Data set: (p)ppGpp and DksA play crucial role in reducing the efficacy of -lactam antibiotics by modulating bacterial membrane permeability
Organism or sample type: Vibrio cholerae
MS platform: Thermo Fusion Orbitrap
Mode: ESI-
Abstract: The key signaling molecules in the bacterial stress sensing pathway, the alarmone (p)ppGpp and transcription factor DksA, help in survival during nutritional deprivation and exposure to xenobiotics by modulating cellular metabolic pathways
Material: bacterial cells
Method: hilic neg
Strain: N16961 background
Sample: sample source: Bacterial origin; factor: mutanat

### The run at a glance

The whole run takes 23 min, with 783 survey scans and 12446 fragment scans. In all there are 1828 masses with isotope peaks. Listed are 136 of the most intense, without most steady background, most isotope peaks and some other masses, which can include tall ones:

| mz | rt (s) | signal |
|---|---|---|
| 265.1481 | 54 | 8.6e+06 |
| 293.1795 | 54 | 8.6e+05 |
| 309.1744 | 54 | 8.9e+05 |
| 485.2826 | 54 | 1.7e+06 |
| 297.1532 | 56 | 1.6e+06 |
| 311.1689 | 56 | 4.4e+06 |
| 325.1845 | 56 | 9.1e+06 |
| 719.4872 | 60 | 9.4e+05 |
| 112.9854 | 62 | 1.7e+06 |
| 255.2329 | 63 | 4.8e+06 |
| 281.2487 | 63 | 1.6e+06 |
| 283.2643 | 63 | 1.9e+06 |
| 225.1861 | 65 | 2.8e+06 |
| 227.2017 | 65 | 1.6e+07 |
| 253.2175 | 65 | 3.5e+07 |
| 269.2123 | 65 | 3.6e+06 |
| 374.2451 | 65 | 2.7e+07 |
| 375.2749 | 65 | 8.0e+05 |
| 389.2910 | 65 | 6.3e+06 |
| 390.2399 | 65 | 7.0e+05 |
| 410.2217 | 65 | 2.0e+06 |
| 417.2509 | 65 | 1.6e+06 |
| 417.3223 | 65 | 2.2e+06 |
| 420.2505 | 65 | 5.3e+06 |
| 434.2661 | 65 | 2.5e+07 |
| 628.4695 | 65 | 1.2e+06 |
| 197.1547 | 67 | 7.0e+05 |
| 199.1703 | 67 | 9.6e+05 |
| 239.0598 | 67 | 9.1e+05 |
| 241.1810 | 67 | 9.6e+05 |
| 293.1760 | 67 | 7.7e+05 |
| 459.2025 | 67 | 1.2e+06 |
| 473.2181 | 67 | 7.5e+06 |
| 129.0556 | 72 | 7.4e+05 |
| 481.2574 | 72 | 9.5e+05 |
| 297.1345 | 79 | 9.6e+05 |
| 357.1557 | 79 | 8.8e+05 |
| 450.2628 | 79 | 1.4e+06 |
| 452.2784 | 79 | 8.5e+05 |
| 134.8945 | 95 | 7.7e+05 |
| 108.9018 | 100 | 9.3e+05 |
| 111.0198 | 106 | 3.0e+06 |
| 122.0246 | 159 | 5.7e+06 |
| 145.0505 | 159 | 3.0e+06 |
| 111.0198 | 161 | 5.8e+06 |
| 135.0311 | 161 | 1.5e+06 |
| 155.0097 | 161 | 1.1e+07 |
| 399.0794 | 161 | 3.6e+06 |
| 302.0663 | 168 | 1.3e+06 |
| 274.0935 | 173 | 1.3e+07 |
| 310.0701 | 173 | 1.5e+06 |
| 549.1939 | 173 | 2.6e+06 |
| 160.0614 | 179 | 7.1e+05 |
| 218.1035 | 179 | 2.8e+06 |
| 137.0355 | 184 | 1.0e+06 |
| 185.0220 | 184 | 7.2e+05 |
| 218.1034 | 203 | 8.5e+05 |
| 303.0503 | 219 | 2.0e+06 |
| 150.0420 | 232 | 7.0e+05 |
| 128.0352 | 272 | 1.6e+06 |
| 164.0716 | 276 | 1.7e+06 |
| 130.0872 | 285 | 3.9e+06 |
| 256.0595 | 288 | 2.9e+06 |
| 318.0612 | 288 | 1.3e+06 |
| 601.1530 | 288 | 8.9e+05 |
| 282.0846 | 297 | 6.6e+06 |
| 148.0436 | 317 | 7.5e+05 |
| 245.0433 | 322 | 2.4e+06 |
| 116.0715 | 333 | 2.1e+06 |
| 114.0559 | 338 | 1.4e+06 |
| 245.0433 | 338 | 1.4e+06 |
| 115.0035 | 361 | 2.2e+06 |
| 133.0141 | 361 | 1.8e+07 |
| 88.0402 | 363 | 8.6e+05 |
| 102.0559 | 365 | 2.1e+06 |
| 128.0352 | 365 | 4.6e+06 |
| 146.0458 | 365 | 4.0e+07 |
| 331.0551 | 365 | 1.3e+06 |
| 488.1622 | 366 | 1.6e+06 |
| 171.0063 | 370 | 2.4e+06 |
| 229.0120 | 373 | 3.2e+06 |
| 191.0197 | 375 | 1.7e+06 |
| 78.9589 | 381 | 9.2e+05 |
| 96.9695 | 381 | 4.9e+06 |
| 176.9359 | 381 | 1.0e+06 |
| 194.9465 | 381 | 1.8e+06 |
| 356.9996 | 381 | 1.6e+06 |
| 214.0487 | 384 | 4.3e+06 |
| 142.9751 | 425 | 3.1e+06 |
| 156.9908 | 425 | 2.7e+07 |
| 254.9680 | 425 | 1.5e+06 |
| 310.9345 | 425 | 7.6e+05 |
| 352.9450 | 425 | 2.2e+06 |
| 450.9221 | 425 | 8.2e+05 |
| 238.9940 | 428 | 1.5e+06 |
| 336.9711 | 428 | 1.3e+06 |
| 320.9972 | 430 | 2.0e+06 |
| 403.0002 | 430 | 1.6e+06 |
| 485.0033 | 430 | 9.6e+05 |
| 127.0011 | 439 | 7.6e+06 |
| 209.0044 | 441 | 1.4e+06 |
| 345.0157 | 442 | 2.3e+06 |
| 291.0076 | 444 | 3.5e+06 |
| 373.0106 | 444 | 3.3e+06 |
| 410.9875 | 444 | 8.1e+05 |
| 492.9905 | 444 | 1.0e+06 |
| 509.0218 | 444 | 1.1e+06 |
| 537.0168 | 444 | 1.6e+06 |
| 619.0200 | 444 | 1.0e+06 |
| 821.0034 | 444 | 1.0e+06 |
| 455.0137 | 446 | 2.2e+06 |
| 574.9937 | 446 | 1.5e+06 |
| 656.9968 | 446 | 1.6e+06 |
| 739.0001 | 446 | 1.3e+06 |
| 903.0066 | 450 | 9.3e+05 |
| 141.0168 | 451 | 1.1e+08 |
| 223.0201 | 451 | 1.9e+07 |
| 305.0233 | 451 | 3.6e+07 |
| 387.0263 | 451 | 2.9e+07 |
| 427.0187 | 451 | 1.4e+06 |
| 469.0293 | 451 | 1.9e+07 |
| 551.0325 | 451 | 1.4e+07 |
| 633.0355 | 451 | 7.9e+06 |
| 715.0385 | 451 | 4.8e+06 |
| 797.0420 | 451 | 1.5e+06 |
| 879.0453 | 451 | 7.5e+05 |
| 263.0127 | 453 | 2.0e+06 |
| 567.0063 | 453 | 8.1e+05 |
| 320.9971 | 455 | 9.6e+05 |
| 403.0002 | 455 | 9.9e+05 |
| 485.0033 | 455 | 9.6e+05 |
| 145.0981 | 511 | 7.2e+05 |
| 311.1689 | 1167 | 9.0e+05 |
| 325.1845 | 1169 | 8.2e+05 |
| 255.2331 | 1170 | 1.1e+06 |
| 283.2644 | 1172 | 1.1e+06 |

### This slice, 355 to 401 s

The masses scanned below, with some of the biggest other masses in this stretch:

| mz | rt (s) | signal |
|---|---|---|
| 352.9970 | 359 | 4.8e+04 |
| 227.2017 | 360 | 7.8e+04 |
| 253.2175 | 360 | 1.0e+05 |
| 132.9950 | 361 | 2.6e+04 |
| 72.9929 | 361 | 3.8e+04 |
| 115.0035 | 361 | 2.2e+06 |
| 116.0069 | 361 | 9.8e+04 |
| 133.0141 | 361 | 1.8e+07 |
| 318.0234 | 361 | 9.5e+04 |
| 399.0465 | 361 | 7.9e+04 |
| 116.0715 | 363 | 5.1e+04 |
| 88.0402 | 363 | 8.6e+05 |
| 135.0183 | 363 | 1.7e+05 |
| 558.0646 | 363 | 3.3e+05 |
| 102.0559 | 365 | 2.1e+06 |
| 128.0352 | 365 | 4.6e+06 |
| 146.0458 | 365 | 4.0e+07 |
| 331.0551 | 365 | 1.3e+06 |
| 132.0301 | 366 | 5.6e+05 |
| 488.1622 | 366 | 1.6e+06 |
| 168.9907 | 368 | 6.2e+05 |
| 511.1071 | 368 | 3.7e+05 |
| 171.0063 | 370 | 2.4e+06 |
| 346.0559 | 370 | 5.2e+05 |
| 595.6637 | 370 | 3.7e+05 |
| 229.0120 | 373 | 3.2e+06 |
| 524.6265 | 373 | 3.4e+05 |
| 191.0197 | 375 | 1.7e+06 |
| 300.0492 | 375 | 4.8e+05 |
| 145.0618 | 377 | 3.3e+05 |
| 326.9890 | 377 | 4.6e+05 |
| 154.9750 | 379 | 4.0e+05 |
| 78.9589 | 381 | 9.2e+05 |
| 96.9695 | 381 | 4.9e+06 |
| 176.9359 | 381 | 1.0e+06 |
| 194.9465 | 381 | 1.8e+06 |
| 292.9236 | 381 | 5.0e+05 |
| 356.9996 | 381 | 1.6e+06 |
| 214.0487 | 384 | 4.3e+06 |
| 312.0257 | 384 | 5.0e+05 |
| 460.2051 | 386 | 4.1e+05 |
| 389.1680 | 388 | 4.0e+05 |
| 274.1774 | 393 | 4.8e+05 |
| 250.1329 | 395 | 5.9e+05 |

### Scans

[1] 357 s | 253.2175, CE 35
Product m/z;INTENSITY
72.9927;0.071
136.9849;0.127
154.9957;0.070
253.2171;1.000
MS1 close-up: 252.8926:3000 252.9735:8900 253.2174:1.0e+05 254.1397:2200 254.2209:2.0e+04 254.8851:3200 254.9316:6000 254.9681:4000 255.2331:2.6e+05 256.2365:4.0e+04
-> Tentative composition C16H29O2-. This scan alone may not settle the call.

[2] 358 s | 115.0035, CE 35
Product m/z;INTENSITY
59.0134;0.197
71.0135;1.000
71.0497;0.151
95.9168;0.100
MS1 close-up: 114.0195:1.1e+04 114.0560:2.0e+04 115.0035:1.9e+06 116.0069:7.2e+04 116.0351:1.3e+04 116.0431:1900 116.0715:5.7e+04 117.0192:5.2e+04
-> [M-H]- of C4H4O4; best candidate, uncertain: Fumaric acid, O=C(O)C=CC(=O)O.
Peak assignments:
- 71.0135: C3H3O2- (CO2 lost)
- 59.0134: C2H3O2- (C2O2 lost)
Chance of each structure for C4H4O4 [M-H]-:
- Fumaric acid, O=C(O)C=CC(=O)O: 0.53
- none of these: 0.47

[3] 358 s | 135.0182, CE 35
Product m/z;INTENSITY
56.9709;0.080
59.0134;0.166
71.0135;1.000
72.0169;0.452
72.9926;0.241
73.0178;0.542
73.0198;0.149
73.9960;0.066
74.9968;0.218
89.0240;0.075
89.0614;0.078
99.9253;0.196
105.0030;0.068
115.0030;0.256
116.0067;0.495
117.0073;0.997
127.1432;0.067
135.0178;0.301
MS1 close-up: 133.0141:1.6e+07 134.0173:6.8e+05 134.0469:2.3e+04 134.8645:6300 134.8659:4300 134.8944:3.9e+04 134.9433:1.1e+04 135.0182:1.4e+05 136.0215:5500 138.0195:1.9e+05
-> Losses from the precursor: H2O to 117.0073, C2H4O2 to 74.9968.

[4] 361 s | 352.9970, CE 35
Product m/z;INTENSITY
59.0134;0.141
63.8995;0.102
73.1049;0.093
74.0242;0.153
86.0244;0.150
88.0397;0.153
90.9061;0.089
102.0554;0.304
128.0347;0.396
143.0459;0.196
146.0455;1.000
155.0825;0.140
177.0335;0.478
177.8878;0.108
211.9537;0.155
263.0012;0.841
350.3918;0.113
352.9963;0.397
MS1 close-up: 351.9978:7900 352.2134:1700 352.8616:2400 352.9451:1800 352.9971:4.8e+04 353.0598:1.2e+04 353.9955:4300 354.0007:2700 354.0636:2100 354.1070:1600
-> Unassigned.

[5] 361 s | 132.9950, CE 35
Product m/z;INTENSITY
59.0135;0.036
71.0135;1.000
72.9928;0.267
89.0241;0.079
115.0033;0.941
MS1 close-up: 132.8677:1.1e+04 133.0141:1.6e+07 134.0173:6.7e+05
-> No annotation. The spectrum may be mixed.

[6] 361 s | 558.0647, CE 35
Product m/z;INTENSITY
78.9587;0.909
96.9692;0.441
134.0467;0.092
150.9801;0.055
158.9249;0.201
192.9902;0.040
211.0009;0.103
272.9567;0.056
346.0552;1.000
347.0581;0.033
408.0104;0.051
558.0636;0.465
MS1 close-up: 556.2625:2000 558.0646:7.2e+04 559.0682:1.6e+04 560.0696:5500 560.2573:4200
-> Level 2: Adenosine 5'-diphosphoribose | C15H23N5O14P2 | [M-H]- | Nc1ncnc2c1ncn2C1OC(COP(=O)(O)OP(=O)(O)OCC2OC(O)C(O)C2O)C(O)C1O The isomer Nc1ncnc2c1ncn2C1OC(COP(=O)(O)OP(=O)(O)OCC(O)C(O)C(O)C=O)C(O)C1O fits about as well. (Nucleosides, nucleotides, and analogues / Purine nucleotides).
Peak assignments:
- 558.0636: precursor
- 408.0104: C10H12N5O9P2- (C5H10O5 lost)
- 192.9902: C5H6O6P-
- 134.0467: C5H4N5-
- 96.9692: H2O4P-
- 78.9587: O3P-

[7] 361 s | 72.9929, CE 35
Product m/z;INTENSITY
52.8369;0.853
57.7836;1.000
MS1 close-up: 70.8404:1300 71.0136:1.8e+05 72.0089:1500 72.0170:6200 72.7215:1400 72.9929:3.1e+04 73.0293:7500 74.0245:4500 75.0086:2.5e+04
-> Tentative composition C2HO3-. Another ion of the same compound would help confirm this. Much of the strong signal is not assigned to this ion.

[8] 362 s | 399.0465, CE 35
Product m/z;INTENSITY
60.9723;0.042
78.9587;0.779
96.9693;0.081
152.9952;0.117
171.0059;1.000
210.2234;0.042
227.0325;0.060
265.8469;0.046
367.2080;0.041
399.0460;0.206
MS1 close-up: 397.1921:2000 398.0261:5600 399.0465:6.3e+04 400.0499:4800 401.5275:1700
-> Ion formula C9H21O13P2-; adduct and structure open.
Peak assignments:
- 399.0460: precursor
- 227.0325: C6H12O7P- (C3H9O6P lost)
- 171.0059: C3H8O6P-
- 152.9952: C3H6O5P-
- 96.9693: H2O4P-
- 78.9587: O3P-

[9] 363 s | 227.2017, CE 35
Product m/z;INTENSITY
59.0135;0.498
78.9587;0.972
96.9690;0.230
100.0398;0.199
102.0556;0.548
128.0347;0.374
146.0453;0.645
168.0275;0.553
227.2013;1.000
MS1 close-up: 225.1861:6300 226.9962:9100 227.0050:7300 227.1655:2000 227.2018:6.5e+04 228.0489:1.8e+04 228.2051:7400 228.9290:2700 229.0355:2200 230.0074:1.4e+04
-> Ion formula C14H27O2-; adduct and structure open. Much of the strong signal is not assigned to this ion.

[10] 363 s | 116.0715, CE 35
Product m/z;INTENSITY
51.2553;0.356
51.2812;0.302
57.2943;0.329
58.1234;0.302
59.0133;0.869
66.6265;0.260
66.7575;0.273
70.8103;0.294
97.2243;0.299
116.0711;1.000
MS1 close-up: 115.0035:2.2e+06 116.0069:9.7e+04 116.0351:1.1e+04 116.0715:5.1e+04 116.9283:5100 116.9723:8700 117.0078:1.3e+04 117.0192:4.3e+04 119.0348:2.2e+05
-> Ion formula C5H10NO2-; adduct and structure open. This scan alone may not settle the call. Much of the strong signal is not assigned to this ion. The spectrum may be mixed.

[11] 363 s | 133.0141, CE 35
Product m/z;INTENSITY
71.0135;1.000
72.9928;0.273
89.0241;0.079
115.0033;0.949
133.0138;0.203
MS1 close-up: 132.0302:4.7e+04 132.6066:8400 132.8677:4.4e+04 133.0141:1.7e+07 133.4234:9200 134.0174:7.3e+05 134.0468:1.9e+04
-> Ion formula C4H5O5-; adduct and structure open. Class: Hydroxy acids and derivatives.
Peak assignments:
- 133.0138: precursor
- 115.0033: C4H3O4- (H2O lost)
- 89.0241: C3H5O3- (CO2 lost)
- 72.9928: C2HO3- (C2H4O2 lost)
- 71.0135: C3H3O2- (CH2O3 lost)

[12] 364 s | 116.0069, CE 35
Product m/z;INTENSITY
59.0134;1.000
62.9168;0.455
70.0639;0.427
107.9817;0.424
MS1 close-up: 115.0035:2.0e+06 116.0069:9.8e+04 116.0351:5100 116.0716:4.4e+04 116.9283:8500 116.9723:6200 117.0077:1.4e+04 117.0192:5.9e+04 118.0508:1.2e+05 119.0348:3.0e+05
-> Tentative composition C4H3O4-. What was isolated is the M+1 isotope of that ion.

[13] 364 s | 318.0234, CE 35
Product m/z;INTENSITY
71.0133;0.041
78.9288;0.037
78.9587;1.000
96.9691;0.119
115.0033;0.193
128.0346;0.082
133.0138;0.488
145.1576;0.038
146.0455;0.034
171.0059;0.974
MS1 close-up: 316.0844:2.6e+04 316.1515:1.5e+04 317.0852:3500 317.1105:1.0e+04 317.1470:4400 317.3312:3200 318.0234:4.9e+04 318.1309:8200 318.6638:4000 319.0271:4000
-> C7H13NO11P- fits the precursor's mass; [M-H]- of C7H14NO11P. Structure not assigned.
Peak assignments:
- 171.0059: C3H8O6P- (C4H5NO5 lost)
- 133.0138: C4H5O5- (C3H8NO6P lost)
- 128.0346: C5H6NO3- (C2H7O8P lost)
- 115.0033: C4H3O4-
- 96.9691: H2O4P-
- 78.9587: O3P-
- 71.0133: C3H3O2-

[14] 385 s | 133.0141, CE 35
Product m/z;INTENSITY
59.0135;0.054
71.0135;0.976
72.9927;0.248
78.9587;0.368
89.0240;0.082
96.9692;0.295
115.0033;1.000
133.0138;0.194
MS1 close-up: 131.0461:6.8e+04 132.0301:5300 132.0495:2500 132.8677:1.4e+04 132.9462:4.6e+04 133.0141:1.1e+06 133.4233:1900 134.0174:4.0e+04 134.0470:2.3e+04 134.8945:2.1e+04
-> Ion formula C4H5O5-; adduct and structure open.
Peak assignments:
- 133.0138: precursor
- 115.0033: C4H3O4- (H2O lost)
- 89.0240: C3H5O3- (CO2 lost)
- 72.9927: C2HO3- (C2H4O2 lost)
- 71.0135: C3H3O2- (CH2O3 lost)
- 59.0135: C2H3O2- (C2H2O3 lost)

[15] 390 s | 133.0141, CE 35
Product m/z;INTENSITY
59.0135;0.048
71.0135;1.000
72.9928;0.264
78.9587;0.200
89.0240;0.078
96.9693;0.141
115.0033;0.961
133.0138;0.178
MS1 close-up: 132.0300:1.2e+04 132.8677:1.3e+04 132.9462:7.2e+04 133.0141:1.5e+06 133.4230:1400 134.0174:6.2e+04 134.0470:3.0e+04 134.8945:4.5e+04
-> Ion formula C4H5O5-; adduct and structure open.
Peak assignments:
- 133.0138: precursor
- 115.0033: C4H3O4- (H2O lost)
- 89.0240: C3H5O3- (CO2 lost)
- 72.9928: C2HO3- (C2H4O2 lost)
- 71.0135: C3H3O2- (CH2O3 lost)
- 59.0135: C2H3O2- (C2H2O3 lost)

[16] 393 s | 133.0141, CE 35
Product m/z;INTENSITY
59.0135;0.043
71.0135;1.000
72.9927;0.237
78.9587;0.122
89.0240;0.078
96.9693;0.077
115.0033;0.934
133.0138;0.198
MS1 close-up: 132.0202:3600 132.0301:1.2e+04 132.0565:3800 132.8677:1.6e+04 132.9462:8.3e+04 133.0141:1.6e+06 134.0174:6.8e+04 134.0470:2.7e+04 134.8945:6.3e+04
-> Ion formula C4H5O5-; adduct and structure open.
Peak assignments:
- 133.0138: precursor
- 115.0033: C4H3O4- (H2O lost)
- 89.0240: C3H5O3- (CO2 lost)
- 72.9927: C2HO3- (C2H4O2 lost)
- 71.0135: C3H3O2- (CH2O3 lost)
- 59.0135: C2H3O2- (C2H2O3 lost)

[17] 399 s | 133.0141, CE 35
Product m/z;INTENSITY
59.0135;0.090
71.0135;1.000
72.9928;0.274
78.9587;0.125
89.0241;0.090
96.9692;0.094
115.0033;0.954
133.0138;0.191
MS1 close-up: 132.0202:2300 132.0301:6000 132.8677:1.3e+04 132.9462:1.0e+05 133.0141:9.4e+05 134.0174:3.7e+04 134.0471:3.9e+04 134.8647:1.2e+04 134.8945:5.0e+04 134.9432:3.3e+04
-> Ion formula C4H5O5-; adduct and structure open.
Peak assignments:
- 133.0138: precursor
- 115.0033: C4H3O4- (H2O lost)
- 89.0241: C3H5O3- (CO2 lost)
- 72.9928: C2HO3- (C2H4O2 lost)
- 71.0135: C3H3O2- (CH2O3 lost)
- 59.0135: C2H3O2- (C2H2O3 lost)

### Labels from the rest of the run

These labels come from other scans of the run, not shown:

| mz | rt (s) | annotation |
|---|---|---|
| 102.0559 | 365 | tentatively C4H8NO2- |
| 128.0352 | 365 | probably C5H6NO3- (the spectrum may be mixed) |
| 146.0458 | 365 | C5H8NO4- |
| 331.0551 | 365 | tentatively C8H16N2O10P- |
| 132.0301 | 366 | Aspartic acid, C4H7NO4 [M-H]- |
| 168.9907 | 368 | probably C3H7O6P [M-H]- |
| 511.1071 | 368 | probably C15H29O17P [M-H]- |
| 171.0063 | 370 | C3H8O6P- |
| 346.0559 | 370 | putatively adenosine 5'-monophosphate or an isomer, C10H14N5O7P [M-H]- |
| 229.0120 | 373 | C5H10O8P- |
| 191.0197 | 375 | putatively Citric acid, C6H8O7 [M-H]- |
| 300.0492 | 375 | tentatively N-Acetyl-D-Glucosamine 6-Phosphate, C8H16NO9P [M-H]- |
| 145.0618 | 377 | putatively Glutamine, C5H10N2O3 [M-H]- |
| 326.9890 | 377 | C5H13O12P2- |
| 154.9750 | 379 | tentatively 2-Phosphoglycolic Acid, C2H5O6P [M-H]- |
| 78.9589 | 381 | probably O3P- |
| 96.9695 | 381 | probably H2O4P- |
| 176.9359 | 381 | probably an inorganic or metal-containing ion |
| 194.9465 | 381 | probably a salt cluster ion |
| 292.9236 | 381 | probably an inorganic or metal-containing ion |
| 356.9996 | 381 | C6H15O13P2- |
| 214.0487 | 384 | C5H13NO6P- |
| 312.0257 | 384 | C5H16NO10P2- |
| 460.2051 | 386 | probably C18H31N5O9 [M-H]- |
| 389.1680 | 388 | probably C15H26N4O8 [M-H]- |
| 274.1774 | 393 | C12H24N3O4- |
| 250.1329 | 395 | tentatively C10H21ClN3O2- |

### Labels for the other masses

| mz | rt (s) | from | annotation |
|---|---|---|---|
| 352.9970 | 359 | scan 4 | unknown |
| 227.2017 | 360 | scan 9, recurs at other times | probably C14H27O2- (the spectrum may be mixed) (perhaps background, or a peak's tail) |
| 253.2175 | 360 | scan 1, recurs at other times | tentatively C16H29O2- (perhaps background, or a peak's tail) |
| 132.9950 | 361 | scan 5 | unknown |
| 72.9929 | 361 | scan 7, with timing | C2HO3-, probably an in-source fragment of the molecule that gives 133.0141 (C4H5O5-) |
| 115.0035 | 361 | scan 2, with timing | tentatively Fumaric acid, C4H4O4 [M-H]-, though it may just be an in-source fragment of the molecule that gives 133.0141 (C4H5O5-) |
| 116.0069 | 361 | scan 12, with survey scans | probably an isotope peak of 115.0035 |
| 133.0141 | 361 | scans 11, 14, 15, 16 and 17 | C4H5O5- |
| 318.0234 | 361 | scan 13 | probably C7H14NO11P [M-H]- |
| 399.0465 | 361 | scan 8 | C9H21O13P2- |
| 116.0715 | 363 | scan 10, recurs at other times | probably C5H10NO2- (the spectrum may be mixed) (perhaps background, or a peak's tail) |
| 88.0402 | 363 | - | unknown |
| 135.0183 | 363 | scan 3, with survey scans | probably an isotope peak of 133.0141 |
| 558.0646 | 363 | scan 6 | putatively Adenosine 5'-diphosphoribose or an isomer, C15H23N5O14P2 [M-H]- |
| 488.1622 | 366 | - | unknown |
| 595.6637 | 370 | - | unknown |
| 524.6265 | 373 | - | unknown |